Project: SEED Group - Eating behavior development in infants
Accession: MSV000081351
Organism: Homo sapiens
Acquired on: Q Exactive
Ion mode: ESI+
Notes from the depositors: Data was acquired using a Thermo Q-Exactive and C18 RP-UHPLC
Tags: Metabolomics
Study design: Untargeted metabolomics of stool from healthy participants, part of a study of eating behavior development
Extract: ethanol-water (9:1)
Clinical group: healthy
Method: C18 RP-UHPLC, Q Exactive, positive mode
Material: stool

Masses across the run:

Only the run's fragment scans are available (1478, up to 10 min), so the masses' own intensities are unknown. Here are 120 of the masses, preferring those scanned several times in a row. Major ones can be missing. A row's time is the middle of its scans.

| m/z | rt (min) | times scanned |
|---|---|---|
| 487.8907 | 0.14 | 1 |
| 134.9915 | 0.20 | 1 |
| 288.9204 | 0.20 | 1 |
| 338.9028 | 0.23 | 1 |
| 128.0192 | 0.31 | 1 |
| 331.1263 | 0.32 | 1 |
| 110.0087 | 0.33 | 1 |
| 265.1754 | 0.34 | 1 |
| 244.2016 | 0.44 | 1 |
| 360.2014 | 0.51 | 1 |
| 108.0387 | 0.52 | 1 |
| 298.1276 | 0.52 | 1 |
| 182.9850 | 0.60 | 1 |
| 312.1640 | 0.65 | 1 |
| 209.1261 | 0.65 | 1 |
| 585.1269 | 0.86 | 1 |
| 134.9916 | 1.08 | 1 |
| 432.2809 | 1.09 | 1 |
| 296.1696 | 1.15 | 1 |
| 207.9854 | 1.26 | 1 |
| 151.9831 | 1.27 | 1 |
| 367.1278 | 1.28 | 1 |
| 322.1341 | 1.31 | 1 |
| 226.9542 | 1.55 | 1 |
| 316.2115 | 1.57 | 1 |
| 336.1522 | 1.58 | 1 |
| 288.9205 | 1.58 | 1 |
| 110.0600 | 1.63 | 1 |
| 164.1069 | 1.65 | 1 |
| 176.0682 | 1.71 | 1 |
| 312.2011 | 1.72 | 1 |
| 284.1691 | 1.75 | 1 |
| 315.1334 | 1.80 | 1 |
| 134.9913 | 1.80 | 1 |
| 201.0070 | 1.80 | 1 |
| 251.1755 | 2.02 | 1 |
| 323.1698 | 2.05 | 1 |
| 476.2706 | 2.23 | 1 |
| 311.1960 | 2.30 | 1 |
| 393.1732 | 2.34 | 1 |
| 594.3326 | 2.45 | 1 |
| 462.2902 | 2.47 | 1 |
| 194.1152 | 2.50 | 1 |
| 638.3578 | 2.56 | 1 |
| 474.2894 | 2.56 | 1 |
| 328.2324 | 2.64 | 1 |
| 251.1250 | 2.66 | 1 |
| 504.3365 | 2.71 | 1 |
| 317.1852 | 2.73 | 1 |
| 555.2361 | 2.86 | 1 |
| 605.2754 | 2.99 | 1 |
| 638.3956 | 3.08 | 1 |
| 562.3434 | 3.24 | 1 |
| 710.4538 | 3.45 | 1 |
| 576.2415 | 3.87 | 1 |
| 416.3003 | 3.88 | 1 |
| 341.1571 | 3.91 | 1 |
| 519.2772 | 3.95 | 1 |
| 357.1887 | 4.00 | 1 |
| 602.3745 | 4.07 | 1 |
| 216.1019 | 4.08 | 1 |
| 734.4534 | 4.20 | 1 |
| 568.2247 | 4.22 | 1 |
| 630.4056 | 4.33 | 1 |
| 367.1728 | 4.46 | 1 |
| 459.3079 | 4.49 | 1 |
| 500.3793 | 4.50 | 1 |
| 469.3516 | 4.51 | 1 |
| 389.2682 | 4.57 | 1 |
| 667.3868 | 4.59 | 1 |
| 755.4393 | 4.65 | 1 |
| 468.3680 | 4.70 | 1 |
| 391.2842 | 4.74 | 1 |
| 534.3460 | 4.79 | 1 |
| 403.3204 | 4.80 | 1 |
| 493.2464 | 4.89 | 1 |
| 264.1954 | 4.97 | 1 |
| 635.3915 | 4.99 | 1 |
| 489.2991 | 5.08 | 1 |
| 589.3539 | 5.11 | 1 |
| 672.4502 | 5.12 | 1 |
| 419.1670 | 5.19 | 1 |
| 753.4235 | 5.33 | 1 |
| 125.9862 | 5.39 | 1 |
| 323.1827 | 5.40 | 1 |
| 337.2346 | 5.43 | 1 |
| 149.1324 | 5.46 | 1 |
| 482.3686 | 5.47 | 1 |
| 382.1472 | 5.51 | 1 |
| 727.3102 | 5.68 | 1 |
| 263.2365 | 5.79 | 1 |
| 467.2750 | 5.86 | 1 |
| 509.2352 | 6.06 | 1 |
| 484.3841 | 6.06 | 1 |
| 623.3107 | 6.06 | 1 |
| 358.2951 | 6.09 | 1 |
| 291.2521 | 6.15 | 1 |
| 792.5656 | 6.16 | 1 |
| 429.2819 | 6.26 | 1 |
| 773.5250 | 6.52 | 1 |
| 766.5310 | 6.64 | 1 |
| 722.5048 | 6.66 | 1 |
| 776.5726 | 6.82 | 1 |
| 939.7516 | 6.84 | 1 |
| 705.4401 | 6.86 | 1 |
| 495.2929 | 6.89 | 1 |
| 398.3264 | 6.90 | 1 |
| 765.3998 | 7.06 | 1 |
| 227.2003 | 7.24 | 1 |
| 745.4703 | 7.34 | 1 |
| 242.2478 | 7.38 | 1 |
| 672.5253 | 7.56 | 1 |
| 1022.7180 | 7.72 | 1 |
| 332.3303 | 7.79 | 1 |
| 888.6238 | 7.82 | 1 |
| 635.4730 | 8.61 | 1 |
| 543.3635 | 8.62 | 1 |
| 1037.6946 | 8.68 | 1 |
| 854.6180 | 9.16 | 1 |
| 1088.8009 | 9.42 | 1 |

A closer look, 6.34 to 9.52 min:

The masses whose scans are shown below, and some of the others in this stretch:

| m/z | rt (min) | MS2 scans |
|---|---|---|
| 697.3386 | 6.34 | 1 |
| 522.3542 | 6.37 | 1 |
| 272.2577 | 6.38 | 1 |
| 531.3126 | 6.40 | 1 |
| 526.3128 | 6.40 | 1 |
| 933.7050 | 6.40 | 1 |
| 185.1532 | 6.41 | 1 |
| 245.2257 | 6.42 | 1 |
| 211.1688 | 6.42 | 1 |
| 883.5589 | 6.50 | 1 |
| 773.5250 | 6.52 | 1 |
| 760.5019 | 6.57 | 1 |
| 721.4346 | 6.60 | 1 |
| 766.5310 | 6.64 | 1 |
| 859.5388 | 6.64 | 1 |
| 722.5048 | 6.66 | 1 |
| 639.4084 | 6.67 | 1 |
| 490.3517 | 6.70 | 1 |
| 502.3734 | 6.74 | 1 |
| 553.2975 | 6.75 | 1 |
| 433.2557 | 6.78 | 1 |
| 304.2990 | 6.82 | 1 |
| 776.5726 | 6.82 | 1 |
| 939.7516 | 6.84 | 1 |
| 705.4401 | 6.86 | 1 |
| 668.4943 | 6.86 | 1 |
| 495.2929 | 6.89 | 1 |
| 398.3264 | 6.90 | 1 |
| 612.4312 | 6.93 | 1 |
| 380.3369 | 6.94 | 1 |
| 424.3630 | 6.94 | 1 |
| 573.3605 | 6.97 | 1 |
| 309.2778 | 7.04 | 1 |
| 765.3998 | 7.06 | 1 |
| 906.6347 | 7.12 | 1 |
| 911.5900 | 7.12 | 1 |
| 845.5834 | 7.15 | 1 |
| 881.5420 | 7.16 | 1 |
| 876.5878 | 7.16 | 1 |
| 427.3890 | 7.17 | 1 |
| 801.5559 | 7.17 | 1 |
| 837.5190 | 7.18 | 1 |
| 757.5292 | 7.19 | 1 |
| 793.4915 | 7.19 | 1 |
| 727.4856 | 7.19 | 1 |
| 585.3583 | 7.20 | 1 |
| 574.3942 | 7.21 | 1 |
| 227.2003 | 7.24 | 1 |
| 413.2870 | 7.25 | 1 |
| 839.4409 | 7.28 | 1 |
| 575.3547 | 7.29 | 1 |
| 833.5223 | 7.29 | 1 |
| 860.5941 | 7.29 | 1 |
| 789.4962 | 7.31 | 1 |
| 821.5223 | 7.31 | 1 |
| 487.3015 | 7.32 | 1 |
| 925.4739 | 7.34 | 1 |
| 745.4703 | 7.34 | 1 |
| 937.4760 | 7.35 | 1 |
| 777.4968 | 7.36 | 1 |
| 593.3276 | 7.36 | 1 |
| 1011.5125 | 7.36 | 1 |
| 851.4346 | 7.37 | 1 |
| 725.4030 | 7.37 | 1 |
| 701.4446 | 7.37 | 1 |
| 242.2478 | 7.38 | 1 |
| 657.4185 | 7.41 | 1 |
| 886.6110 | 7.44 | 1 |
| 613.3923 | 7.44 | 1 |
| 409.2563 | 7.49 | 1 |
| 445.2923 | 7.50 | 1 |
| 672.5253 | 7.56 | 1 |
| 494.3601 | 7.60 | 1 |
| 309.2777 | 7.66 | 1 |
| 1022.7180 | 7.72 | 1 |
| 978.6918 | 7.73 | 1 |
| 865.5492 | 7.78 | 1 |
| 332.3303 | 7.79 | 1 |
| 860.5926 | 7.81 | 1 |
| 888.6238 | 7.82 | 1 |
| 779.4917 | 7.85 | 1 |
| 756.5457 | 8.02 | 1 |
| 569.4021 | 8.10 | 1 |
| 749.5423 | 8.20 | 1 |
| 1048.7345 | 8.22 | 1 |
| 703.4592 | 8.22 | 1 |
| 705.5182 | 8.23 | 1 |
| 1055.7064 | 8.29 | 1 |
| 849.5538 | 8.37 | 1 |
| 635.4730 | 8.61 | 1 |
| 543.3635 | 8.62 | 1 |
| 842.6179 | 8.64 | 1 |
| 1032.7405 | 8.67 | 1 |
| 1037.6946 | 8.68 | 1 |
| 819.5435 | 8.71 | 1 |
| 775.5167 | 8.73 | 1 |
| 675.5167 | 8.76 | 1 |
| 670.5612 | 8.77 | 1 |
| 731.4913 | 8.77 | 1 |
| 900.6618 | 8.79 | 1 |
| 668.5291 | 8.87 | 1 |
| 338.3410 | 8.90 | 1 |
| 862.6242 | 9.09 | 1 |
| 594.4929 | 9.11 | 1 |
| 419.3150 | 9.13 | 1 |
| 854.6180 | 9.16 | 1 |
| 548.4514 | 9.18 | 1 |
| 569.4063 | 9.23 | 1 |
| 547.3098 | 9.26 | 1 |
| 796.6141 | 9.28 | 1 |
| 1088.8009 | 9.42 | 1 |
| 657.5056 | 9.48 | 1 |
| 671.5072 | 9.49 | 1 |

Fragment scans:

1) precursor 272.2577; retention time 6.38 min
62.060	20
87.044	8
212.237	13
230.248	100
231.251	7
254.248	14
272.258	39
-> Precursor loses H2O to 254.248, C2H2O to 230.248, C2H4O2 to 212.237. Peaks explained: 254.248 C16H32NO+, 230.248 C14H32NO+, 212.237 C14H30N+, 62.060 C2H8NO+. [M+H]+ of C16H33NO2; a weak lead is N-dodecyl-N-(2-hydroxyethyl)acetamide, CCCCCCCCCCCCN(CCO)C(C)=O or something close to it. Estimated probability 0.68. Likely class: Carboxylic acids and derivatives.

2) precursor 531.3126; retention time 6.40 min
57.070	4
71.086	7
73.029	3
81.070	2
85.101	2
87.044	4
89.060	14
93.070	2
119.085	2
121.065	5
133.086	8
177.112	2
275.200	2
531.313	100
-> Fragments with one fitting formula: 121.065 C8H9O+, 89.060 C4H9O2+, 87.044 C4H7O2+, 71.086 C5H11+, 57.070 C4H9+. Tentative formulas, best first: C22H47N2O12+ 0.15. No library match.

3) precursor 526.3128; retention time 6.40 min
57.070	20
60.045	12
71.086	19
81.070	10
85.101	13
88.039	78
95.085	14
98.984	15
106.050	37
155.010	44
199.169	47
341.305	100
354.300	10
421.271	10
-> Peaks explained: 341.305 C21H41O3+, 199.169 C12H23O2+, 88.039 C3H6NO2+. Tentatively the lipid LPS 18:0 (C24H48NO9P, [M+H]+). Estimated probability 0.63.

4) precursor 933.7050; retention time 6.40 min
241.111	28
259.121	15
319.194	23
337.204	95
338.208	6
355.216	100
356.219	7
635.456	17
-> Best ion formula, uncertain: C48H101O16+. This ion alone may not settle the call. Some main peaks are unassigned, so the spectrum may be mixed.

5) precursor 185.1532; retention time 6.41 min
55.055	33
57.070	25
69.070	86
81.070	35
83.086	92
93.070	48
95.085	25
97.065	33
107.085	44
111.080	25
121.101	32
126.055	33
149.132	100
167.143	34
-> Precursor loses H2O to 167.143, 2 H2O to 149.132. [M+H]+ of C11H20O2; probably delta-Undecalactone, CCCCCCC1CCCC(=O)O1 or a near isomer. Estimated probability 0.80.
Chance of each structure: delta-Undecalactone, CCCCCCC1CCCC(=O)O1 as [M+H]+ 0.31 | 11-hydroxyundecanoic acid, O=C(O)CCCCCCCCCCO as [M+H-H2O]+ 0.06 | CCCCCCC1(C)CCC(=O)O1 as [M+H]+ 0.04 | something else 0.59

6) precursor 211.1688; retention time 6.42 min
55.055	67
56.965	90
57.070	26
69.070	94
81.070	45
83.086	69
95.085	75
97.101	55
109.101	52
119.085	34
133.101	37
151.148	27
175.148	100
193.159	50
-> Precursor loses H2O to 193.159, 2 H2O to 175.148, C2H4O2 to 151.148. Ion C13H23O2+, likely [M+H]+ of C13H22O2; structure open. Estimated probability 0.84.

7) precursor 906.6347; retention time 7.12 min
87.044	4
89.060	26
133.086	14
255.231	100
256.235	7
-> Peaks explained: 255.231 C16H31O2+, 89.060 C4H9O2+, 87.044 C4H7O2+. [M+NH4]+ of C44H88O17; probably CCCCCCCCCCCCCC(=O)OCCOCCOCCOCCOCCOCCOCCOCCOCCOCCOCCOCCOCCOCCOCCO or a near isomer. Estimated probability 0.77. Likely class: Fatty Acyls.

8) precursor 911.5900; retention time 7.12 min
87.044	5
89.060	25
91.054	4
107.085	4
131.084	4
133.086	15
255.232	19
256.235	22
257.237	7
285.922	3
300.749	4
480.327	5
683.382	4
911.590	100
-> Comes out with scan 7, and together they fit one molecule, C44H88O17, as [M+NH4]+ there and [M+Na]+ here. [M+Na]+ of C44H88O17; probably CCCCCCCCCCCCCC(=O)OCCOCCOCCOCCOCCOCCOCCOCCOCCOCCOCCOCCOCCOCCOCCO or a near isomer. Estimated probability 0.73. Likely class: Fatty Acyls. This ion alone may not settle the call.

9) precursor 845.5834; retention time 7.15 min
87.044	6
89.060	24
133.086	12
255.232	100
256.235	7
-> Fragment formulas: 255.232 C16H31O2+, 89.060 C4H9O2+, 87.044 C4H7O2+. [M+H]+ of C42H84O16; a weak lead is CCCCCCCCCCCCCC(=O)OCCOCCOCCOCCOCCOCCOCCOCCOCCOCCOCCOCCOCCOCCO or something close to it. Estimated probability 0.60.

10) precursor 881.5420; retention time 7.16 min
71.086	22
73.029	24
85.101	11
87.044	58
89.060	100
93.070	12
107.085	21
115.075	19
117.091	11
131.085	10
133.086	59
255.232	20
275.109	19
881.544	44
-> Fragments with one fitting formula: 107.085 C8H11+, 89.060 C4H9O2+, 87.044 C4H7O2+, 73.029 C3H5O2+, 71.086 C5H11+. No confident formula. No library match.

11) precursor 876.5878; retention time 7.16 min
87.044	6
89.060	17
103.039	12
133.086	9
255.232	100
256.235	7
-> Fragments with one fitting formula: 103.039 C4H7O3+, 89.060 C4H9O2+, 87.044 C4H7O2+. No confident formula. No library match.

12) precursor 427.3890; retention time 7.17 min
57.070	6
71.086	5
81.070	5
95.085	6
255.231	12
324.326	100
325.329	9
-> The ion is C25H51N2O3+. Estimated probability 0.97.
Chance of each structure for C25H50N2O3 [M+H]+: carboxymethyl-dimethyl-[3-(octadecanoylamino)propyl]azanium, CCCCCCCCCCCCCCCCCC(=O)NCCC[N+](C)(C)CC(=O)[O-] 0.19 | CC(C)CCCCCCCCCCCCCCC(=O)NCCC[N+](C)(C)CC(=O)[O-] 0.04 | something else 0.77

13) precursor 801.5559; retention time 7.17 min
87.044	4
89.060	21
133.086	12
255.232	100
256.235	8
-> [M+H]+ of C40H80O15; probably CCCCCCCCCCCCCC(=O)OCCOCCOCCOCCOCCOCCOCCOCCOCCOCCOCCOCCOCCO or a near isomer. Estimated probability 0.75.

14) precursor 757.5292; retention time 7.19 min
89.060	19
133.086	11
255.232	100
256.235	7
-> Fragment formulas: 255.232 C16H31O2+, 89.060 C4H9O2+. [M+H]+ of C38H76O14; probably CCCCCCCCCCCCCC(=O)OCCOCCOCCOCCOCCOCCOCCOCCOCCOCCOCCOCCO or a near isomer. Estimated probability 0.73.

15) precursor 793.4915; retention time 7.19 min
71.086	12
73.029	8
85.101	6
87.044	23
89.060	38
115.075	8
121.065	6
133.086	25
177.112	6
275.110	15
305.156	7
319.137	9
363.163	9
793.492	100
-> Ion C38H74NaO15+, likely [M+Na]+ of C38H74O15; structure open. This ion alone may not settle the call. Estimated probability 0.72.

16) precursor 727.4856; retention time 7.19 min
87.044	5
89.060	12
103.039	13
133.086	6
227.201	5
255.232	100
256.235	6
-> Best ion formula, uncertain: C36H71O14+. Estimated probability 0.89.

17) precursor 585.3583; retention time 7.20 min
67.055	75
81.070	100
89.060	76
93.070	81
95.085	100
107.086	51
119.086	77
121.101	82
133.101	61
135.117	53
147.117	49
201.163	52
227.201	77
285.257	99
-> Fragments with one fitting formula: 121.101 C9H13+, 119.086 C9H11+, 95.085 C7H11+, 93.070 C7H9+, 81.070 C6H9+. No confident formula. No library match.

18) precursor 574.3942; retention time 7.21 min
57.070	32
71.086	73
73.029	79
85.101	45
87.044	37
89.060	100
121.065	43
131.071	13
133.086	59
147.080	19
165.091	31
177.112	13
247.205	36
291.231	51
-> [M+NH4]+ of C30H52O9; a weak lead is CCCCCCCCCc1ccc(OCCOCCOCCOCCOCCOCCOCCC(=O)O)cc1 or something close to it. Estimated probability 0.52.
Chance of each structure for C30H52O9 [M+NH4]+: CCCCCCCCCc1ccc(OCCOCCOCCOCCOCCOCCOCCC(=O)O)cc1 0.21 | CCCCCCCCCc1ccc(OCCOCCOCCOCCOCCOCCOCCOC=O)cc1 (in silico) 0.05 | something else 0.74

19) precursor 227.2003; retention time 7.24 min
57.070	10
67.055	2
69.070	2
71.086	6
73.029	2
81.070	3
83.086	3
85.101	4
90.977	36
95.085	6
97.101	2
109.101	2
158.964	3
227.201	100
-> Assigned product ions: 95.085 C7H11+, 71.086 C5H11+, 57.070 C4H9+. The ion is C14H27O2+.

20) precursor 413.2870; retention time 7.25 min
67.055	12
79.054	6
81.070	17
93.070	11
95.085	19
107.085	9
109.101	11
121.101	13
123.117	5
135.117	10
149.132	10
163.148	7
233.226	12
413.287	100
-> Fragments with one fitting formula: 121.101 C9H13+, 95.085 C7H11+, 93.070 C7H9+, 81.070 C6H9+, 67.055 C5H7+. No confident formula. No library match.

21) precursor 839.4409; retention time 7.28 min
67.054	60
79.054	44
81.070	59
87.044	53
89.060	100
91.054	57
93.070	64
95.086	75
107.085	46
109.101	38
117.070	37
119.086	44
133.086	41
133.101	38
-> Fragments with one fitting formula: 95.086 C7H11+, 93.070 C7H9+, 89.060 C4H9O2+, 81.070 C6H9+, 67.054 C5H7+. No confident formula. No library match.

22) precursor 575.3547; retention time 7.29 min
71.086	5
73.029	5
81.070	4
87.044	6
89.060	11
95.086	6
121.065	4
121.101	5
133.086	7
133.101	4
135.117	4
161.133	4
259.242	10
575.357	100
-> Fragments with one fitting formula: 95.086 C7H11+, 89.060 C4H9O2+, 87.044 C4H7O2+, 73.029 C3H5O2+, 71.086 C5H11+. Tentative formulas, best first: C33H51O8+ 0.20; C28H51N2O10+ 0.15. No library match.

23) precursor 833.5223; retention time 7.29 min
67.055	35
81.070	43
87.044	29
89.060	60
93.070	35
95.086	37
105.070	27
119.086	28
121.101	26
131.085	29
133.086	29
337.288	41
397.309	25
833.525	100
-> Ion C41H78NaO15+, likely [M+Na]+ of C41H78O15; structure open. This ion alone may not settle the call. Estimated probability 0.83.

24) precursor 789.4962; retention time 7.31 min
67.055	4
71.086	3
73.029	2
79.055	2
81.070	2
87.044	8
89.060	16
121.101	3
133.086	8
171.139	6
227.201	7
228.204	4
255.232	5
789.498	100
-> Ion C39H74NaO14+, likely [M+Na]+ of C39H74O14; structure open. This ion alone may not settle the call. Estimated probability 0.84.

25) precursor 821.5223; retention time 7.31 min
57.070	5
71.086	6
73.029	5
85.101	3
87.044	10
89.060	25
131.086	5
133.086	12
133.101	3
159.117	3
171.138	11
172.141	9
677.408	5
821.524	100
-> [M+Na]+ of C40H78O15; a weak lead is CCCCCCCC(=O)OCCOCCOCCOCCOCCOCCOCCOCCOCCOCCOCCOCCOC(=O)CCCCCCC or something close to it. This ion alone may not settle the call. Estimated probability 0.52.

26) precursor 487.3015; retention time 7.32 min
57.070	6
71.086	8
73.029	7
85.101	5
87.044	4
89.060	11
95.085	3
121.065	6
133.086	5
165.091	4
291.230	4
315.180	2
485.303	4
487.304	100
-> Fragments with one fitting formula: 121.065 C8H9O+, 89.060 C4H9O2+, 73.029 C3H5O2+, 71.086 C5H11+, 57.070 C4H9+. Tentative formulas, best first: C24H43N2O8+ 0.23. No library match.

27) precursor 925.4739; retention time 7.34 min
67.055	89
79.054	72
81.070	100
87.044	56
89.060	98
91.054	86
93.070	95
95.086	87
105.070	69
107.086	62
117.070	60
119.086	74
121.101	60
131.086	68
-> Fragments with one fitting formula: 95.086 C7H11+, 93.070 C7H9+, 89.060 C4H9O2+, 81.070 C6H9+, 67.055 C5H7+. No confident formula. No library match.

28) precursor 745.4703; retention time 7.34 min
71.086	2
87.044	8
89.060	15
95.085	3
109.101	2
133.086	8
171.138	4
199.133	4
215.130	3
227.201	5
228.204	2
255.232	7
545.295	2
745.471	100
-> Ion C37H70NaO13+, likely [M+Na]+ of C37H70O13; structure open. This ion alone may not settle the call. Estimated probability 0.80.

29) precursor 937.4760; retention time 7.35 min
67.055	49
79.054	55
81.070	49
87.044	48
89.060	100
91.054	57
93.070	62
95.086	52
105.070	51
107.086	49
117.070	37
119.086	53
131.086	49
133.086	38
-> Fragments with one fitting formula: 119.086 C9H11+, 93.070 C7H9+, 91.054 C7H7+, 89.060 C4H9O2+, 79.054 C6H7+. No confident formula. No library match.

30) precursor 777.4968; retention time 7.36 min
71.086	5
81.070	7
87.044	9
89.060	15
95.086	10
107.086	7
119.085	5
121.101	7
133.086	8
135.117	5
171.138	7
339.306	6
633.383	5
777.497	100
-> Best ion formula, uncertain: C38H74NaO14+. This ion alone may not settle the call. Estimated probability 0.59.

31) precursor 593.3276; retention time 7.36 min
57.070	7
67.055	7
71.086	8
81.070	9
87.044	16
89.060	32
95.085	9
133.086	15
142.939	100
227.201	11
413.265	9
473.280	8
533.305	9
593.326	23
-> Fragments with one fitting formula: 95.085 C7H11+, 89.060 C4H9O2+, 87.044 C4H7O2+, 81.070 C6H9+, 71.086 C5H11+. No confident formula. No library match.

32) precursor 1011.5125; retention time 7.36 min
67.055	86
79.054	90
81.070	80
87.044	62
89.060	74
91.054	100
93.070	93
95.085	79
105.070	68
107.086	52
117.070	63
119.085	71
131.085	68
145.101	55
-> Ion C49H80NaO20+, likely [M+Na]+ of C49H80O20; structure open. This ion alone may not settle the call. Estimated probability 0.70.

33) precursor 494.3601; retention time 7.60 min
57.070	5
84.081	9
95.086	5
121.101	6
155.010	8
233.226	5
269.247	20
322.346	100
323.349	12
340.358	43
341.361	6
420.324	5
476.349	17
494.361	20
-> Fragments: 476.349 C25H51NO5P+, 340.358 C22H46NO+, 322.346 C22H44N+, 155.010 C3H8O5P+. C25H52NO6P, [M+H]+: LPE O-20:1 or an isomer (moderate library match). Double-bond position and branching are not determined. Compound class: ether lysophosphatidylethanolamine.

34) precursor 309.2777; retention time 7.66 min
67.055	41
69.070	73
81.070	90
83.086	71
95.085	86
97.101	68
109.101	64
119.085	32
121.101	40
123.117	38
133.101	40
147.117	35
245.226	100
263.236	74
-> The precursor loses C2H6O (ethanol) to 263.236. Lipid FA 18:2 ethyl ester (C20H36O2, [M+H]+), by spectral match. Double-bond position and branching are not determined. (fatty acid ester)

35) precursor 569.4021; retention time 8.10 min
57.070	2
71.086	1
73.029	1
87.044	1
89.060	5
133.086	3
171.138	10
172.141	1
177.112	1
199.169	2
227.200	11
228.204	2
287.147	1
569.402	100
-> Fragment formulas: 227.200 C14H27O2+, 199.169 C12H23O2+, 171.138 C10H19O2+, 57.070 C4H9+. Ion C30H58NaO8+, likely [M+Na]+ of C30H58O8; structure open. Estimated probability 0.99.
Chance of each structure for C30H58O8 [M+Na]+: CCCCCCCCCCCC(=O)OCCOCCOCCOCCOCCOC(=O)CCCCCCC 0.25 | CCCCCCCCCCCC(=O)OCCOCCOCCOCCOCCOC(=O)C(CC)CCCC 0.09 | CCCCCCCCC=CCCCCCCCC(=O)OCCOCCOCCOCCOCCOCCO 0.05 | something else 0.61

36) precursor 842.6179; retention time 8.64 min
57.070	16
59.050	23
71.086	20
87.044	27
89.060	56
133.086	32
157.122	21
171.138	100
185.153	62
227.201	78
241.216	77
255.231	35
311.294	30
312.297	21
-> Fragments with one fitting formula: 171.138 C10H19O2+, 89.060 C4H9O2+, 87.044 C4H7O2+, 71.086 C5H11+, 59.050 C3H7O+. No confident formula. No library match.

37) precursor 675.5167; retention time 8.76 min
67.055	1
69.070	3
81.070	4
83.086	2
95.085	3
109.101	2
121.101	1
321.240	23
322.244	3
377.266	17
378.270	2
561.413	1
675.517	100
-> Best ion formula, uncertain: C39H72NaO7+.

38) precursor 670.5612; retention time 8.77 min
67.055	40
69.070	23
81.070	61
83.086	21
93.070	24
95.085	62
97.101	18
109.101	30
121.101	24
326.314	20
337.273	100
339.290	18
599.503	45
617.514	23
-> Ion C39H76NO7+, likely [M+NH4]+ of C39H72O7; structure open. Estimated probability 0.94.

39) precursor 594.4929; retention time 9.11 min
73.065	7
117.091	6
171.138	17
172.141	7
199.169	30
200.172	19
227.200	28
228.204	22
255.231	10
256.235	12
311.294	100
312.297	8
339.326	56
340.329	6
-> Assigned ions: 311.294 C20H39O2+, 199.169 C12H23O2+. Ion C32H68NO8+, likely [M+NH4]+ of C32H64O8; structure open. Estimated probability 0.97. Likely class: Fatty Acyls.
Chance of each structure for C32H64O8 [M+NH4]+: CCCCCCCCCCCCCCCCCC(=O)OCCOCCOCCOCCOCCOCCOCC 0.17 | CCCCCCCCCCCCCCCCCCCC(=O)OCCOCCOCCOCCOCCOCCO (in silico) 0.05 | something else 0.78

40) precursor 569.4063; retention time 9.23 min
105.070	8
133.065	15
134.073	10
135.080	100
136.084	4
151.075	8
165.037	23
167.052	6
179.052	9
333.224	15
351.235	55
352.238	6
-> Best ion formula, uncertain: C33H61O3S2+. Estimated probability 0.60.
Chance of each structure for C33H60O3S2 [M+H]+: 2,4-bis(dodecylsulfinylmethyl)-6-methylphenol, CCCCCCCCCCCCS(=O)Cc1cc(C)c(O)c(CS(=O)CCCCCCCCCCCC)c1 0.16 | Cc1cc(CSCCCCCCCCCCCCO)cc(CSCCCCCCCCCCCCO)c1O (in silico) 0.03 | something else 0.81

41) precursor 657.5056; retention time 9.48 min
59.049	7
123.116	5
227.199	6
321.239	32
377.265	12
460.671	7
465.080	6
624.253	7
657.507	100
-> Best ion formula, uncertain: C39H70NaO6+.

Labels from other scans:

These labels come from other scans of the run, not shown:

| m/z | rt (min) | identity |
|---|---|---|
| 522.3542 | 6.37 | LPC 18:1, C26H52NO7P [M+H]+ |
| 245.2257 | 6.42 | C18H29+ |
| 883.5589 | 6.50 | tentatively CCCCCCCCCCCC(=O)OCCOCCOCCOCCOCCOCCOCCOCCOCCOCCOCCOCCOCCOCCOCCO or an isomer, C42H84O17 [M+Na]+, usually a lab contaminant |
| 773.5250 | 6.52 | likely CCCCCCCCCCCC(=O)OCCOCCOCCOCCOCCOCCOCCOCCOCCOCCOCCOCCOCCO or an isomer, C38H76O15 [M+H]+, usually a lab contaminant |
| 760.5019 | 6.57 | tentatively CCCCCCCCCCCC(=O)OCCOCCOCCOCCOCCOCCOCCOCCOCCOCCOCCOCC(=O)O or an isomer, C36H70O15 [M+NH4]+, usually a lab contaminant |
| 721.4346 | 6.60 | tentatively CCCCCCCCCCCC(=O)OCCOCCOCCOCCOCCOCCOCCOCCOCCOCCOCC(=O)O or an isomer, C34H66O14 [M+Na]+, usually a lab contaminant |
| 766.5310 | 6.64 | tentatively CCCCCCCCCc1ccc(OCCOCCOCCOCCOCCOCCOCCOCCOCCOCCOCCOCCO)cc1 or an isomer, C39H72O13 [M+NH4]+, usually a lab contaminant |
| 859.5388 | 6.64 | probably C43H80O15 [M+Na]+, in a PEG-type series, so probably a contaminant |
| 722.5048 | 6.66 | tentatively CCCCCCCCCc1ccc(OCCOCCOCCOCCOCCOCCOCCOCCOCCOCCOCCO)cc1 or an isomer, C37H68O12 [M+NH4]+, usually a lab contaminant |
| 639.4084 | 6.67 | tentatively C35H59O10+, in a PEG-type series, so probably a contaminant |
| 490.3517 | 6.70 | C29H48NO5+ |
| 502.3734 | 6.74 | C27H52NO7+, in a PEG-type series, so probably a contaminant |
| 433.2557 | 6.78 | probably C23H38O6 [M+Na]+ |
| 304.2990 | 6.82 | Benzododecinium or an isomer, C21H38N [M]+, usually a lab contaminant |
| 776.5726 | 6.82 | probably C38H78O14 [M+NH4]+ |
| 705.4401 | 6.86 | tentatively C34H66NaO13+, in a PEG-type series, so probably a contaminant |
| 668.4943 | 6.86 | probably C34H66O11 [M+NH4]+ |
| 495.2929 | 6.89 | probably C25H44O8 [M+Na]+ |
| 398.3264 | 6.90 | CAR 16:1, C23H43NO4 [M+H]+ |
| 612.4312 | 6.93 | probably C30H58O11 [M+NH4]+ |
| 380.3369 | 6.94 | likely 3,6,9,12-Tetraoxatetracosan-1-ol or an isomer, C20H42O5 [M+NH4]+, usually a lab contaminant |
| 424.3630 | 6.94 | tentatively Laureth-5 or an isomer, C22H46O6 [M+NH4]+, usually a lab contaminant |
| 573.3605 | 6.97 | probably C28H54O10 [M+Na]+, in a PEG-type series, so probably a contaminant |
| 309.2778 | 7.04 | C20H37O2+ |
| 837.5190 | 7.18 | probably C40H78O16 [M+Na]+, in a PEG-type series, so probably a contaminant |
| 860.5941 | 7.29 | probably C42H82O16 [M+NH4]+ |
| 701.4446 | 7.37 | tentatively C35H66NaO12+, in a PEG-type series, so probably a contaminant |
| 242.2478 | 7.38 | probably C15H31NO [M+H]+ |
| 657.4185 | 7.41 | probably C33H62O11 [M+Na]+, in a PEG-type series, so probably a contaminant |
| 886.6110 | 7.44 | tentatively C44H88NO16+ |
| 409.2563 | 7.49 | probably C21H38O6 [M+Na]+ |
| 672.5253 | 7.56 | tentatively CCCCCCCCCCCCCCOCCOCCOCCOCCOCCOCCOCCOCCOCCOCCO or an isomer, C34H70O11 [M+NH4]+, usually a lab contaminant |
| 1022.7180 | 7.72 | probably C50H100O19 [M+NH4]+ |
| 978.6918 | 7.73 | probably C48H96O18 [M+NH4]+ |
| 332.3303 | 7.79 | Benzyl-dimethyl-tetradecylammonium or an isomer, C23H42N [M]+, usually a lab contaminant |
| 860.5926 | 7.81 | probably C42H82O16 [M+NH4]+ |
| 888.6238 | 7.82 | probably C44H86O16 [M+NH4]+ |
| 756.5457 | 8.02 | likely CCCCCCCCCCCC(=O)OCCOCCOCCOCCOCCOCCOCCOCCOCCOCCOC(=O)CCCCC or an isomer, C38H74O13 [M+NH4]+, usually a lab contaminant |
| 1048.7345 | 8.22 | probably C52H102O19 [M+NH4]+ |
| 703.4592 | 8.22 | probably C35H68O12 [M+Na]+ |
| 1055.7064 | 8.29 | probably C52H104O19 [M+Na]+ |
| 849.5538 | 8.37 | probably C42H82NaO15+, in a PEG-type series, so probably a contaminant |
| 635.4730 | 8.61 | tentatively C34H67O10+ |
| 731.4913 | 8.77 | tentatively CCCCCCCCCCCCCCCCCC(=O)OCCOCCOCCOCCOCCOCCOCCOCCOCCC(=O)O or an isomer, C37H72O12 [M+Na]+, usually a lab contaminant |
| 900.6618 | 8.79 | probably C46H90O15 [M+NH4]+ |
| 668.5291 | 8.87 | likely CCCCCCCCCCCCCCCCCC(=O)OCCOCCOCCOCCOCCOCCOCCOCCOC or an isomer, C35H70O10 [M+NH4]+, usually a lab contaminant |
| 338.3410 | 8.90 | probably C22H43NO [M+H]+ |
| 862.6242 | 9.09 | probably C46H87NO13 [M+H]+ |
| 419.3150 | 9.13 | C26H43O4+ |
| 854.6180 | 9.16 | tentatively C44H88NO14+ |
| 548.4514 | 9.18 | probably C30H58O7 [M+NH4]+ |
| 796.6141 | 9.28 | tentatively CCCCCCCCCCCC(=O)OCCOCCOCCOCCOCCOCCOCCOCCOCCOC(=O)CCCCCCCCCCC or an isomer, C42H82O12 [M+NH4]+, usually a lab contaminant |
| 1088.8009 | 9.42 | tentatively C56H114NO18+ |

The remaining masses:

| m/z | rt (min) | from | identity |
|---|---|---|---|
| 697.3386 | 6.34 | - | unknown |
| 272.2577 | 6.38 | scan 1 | tentatively N-dodecyl-N-(2-hydroxyethyl)acetamide or an isomer, C16H33NO2 [M+H]+, usually a lab contaminant |
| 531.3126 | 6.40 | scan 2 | unknown |
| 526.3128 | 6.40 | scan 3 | tentatively LPS 18:0, C24H48NO9P [M+H]+ |
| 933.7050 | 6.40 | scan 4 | tentatively C48H101O16+ (the spectrum may be mixed) |
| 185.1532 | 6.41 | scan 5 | likely delta-Undecalactone or an isomer, C11H20O2 [M+H]+ |
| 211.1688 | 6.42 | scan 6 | probably C13H22O2 [M+H]+ |
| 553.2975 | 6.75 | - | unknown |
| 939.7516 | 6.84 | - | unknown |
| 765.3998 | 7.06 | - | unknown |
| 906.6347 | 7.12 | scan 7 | likely CCCCCCCCCCCCCC(=O)OCCOCCOCCOCCOCCOCCOCCOCCOCCOCCOCCOCCOCCOCCOCCO or an isomer, C44H88O17 [M+NH4]+, usually a lab contaminant |
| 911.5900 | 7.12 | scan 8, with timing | probably [M+Na]+ of the molecule that gives 906.6347 (C44H88O17), usually a lab contaminant |
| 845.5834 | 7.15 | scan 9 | tentatively CCCCCCCCCCCCCC(=O)OCCOCCOCCOCCOCCOCCOCCOCCOCCOCCOCCOCCOCCOCCO or an isomer, C42H84O16 [M+H]+, usually a lab contaminant |
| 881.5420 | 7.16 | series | likely an ethoxylated polymer, one of a series with steps of C2H4O |
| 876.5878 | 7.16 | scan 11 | unknown |
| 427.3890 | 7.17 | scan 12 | C25H51N2O3+ |
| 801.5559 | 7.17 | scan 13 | likely CCCCCCCCCCCCCC(=O)OCCOCCOCCOCCOCCOCCOCCOCCOCCOCCOCCOCCOCCO or an isomer, C40H80O15 [M+H]+, usually a lab contaminant |
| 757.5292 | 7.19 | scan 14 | likely CCCCCCCCCCCCCC(=O)OCCOCCOCCOCCOCCOCCOCCOCCOCCOCCOCCOCCO or an isomer, C38H76O14 [M+H]+, usually a lab contaminant |
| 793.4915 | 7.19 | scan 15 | probably C38H74O15 [M+Na]+, in a PEG-type series, so probably a contaminant |
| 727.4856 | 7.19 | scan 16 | tentatively C36H71O14+ |
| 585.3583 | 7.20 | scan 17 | unknown |
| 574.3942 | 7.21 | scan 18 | tentatively CCCCCCCCCc1ccc(OCCOCCOCCOCCOCCOCCOCCC(=O)O)cc1 or an isomer, C30H52O9 [M+NH4]+, usually a lab contaminant |
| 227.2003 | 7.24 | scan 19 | probably C14H27O2+ |
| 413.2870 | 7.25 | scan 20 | unknown |
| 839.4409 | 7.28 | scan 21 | unknown |
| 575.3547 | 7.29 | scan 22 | unknown |
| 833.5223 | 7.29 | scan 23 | probably C41H78O15 [M+Na]+, in a PEG-type series, so probably a contaminant |
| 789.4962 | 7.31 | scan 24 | probably C39H74O14 [M+Na]+, in a PEG-type series, so probably a contaminant |
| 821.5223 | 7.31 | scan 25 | tentatively CCCCCCCC(=O)OCCOCCOCCOCCOCCOCCOCCOCCOCCOCCOCCOCCOC(=O)CCCCCCC or an isomer, C40H78O15 [M+Na]+, usually a lab contaminant |
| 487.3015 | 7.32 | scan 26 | unknown |
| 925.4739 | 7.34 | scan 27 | unknown |
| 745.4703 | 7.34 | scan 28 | probably C37H70O13 [M+Na]+, in a PEG-type series, so probably a contaminant |
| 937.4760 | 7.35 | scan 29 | unknown |
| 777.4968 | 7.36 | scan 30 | tentatively C38H74NaO14+ |
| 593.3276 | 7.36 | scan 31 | unknown |
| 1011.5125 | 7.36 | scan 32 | probably C49H80O20 [M+Na]+ |
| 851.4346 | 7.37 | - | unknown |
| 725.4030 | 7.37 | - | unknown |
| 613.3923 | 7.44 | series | likely an ethoxylated polymer, one of a series with steps of C2H4O |
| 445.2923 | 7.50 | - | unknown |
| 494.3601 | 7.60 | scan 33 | tentatively LPE O-20:1 or an isomer, C25H52NO6P [M+H]+ |
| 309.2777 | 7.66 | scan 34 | putatively FA 18:2 ethyl ester, C20H36O2 [M+H]+ |
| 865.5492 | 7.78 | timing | probably [M+Na]+ of the molecule that gives 860.5926 (C42H82O16) |
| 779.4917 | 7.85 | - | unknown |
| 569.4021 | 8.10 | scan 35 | probably C30H58O8 [M+Na]+ |
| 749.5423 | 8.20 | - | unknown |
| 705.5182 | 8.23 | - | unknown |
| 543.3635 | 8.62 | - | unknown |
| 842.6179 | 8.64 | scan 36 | unknown |
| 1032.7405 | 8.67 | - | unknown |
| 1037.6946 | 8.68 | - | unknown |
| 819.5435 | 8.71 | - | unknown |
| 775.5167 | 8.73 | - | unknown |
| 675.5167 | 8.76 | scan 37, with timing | probably [M+Na]+ of the molecule that gives 670.5612 (C39H72O7) |
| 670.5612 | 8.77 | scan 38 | probably C39H72O7 [M+NH4]+ |
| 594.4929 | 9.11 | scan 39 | probably C32H64O8 [M+NH4]+ |
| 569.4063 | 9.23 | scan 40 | tentatively C33H61O3S2+ |
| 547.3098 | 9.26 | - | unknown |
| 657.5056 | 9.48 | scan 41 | tentatively C39H70NaO6+ |
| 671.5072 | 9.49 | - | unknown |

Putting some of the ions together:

- At 7.12 min, 2 masses probably come from one molecule, likely CCCCCCCCCCCCCC(=O)OCCOCCOCCOCCOCCOCCOCCOCCOCCOCCOCCOCCOCCOCCOCCO or an isomer (C44H88O17), usually a lab contaminant: 906.6347 [M+NH4]+ and 911.5900 [M+Na]+.
- At 7.81 min, 2 masses probably come from one molecule, C42H82O16: 860.5926 [M+NH4]+ and 865.5492 [M+Na]+.
- At 8.77 min, 2 masses probably come from one molecule, C39H72O7: 670.5612 [M+NH4]+ and 675.5167 [M+Na]+.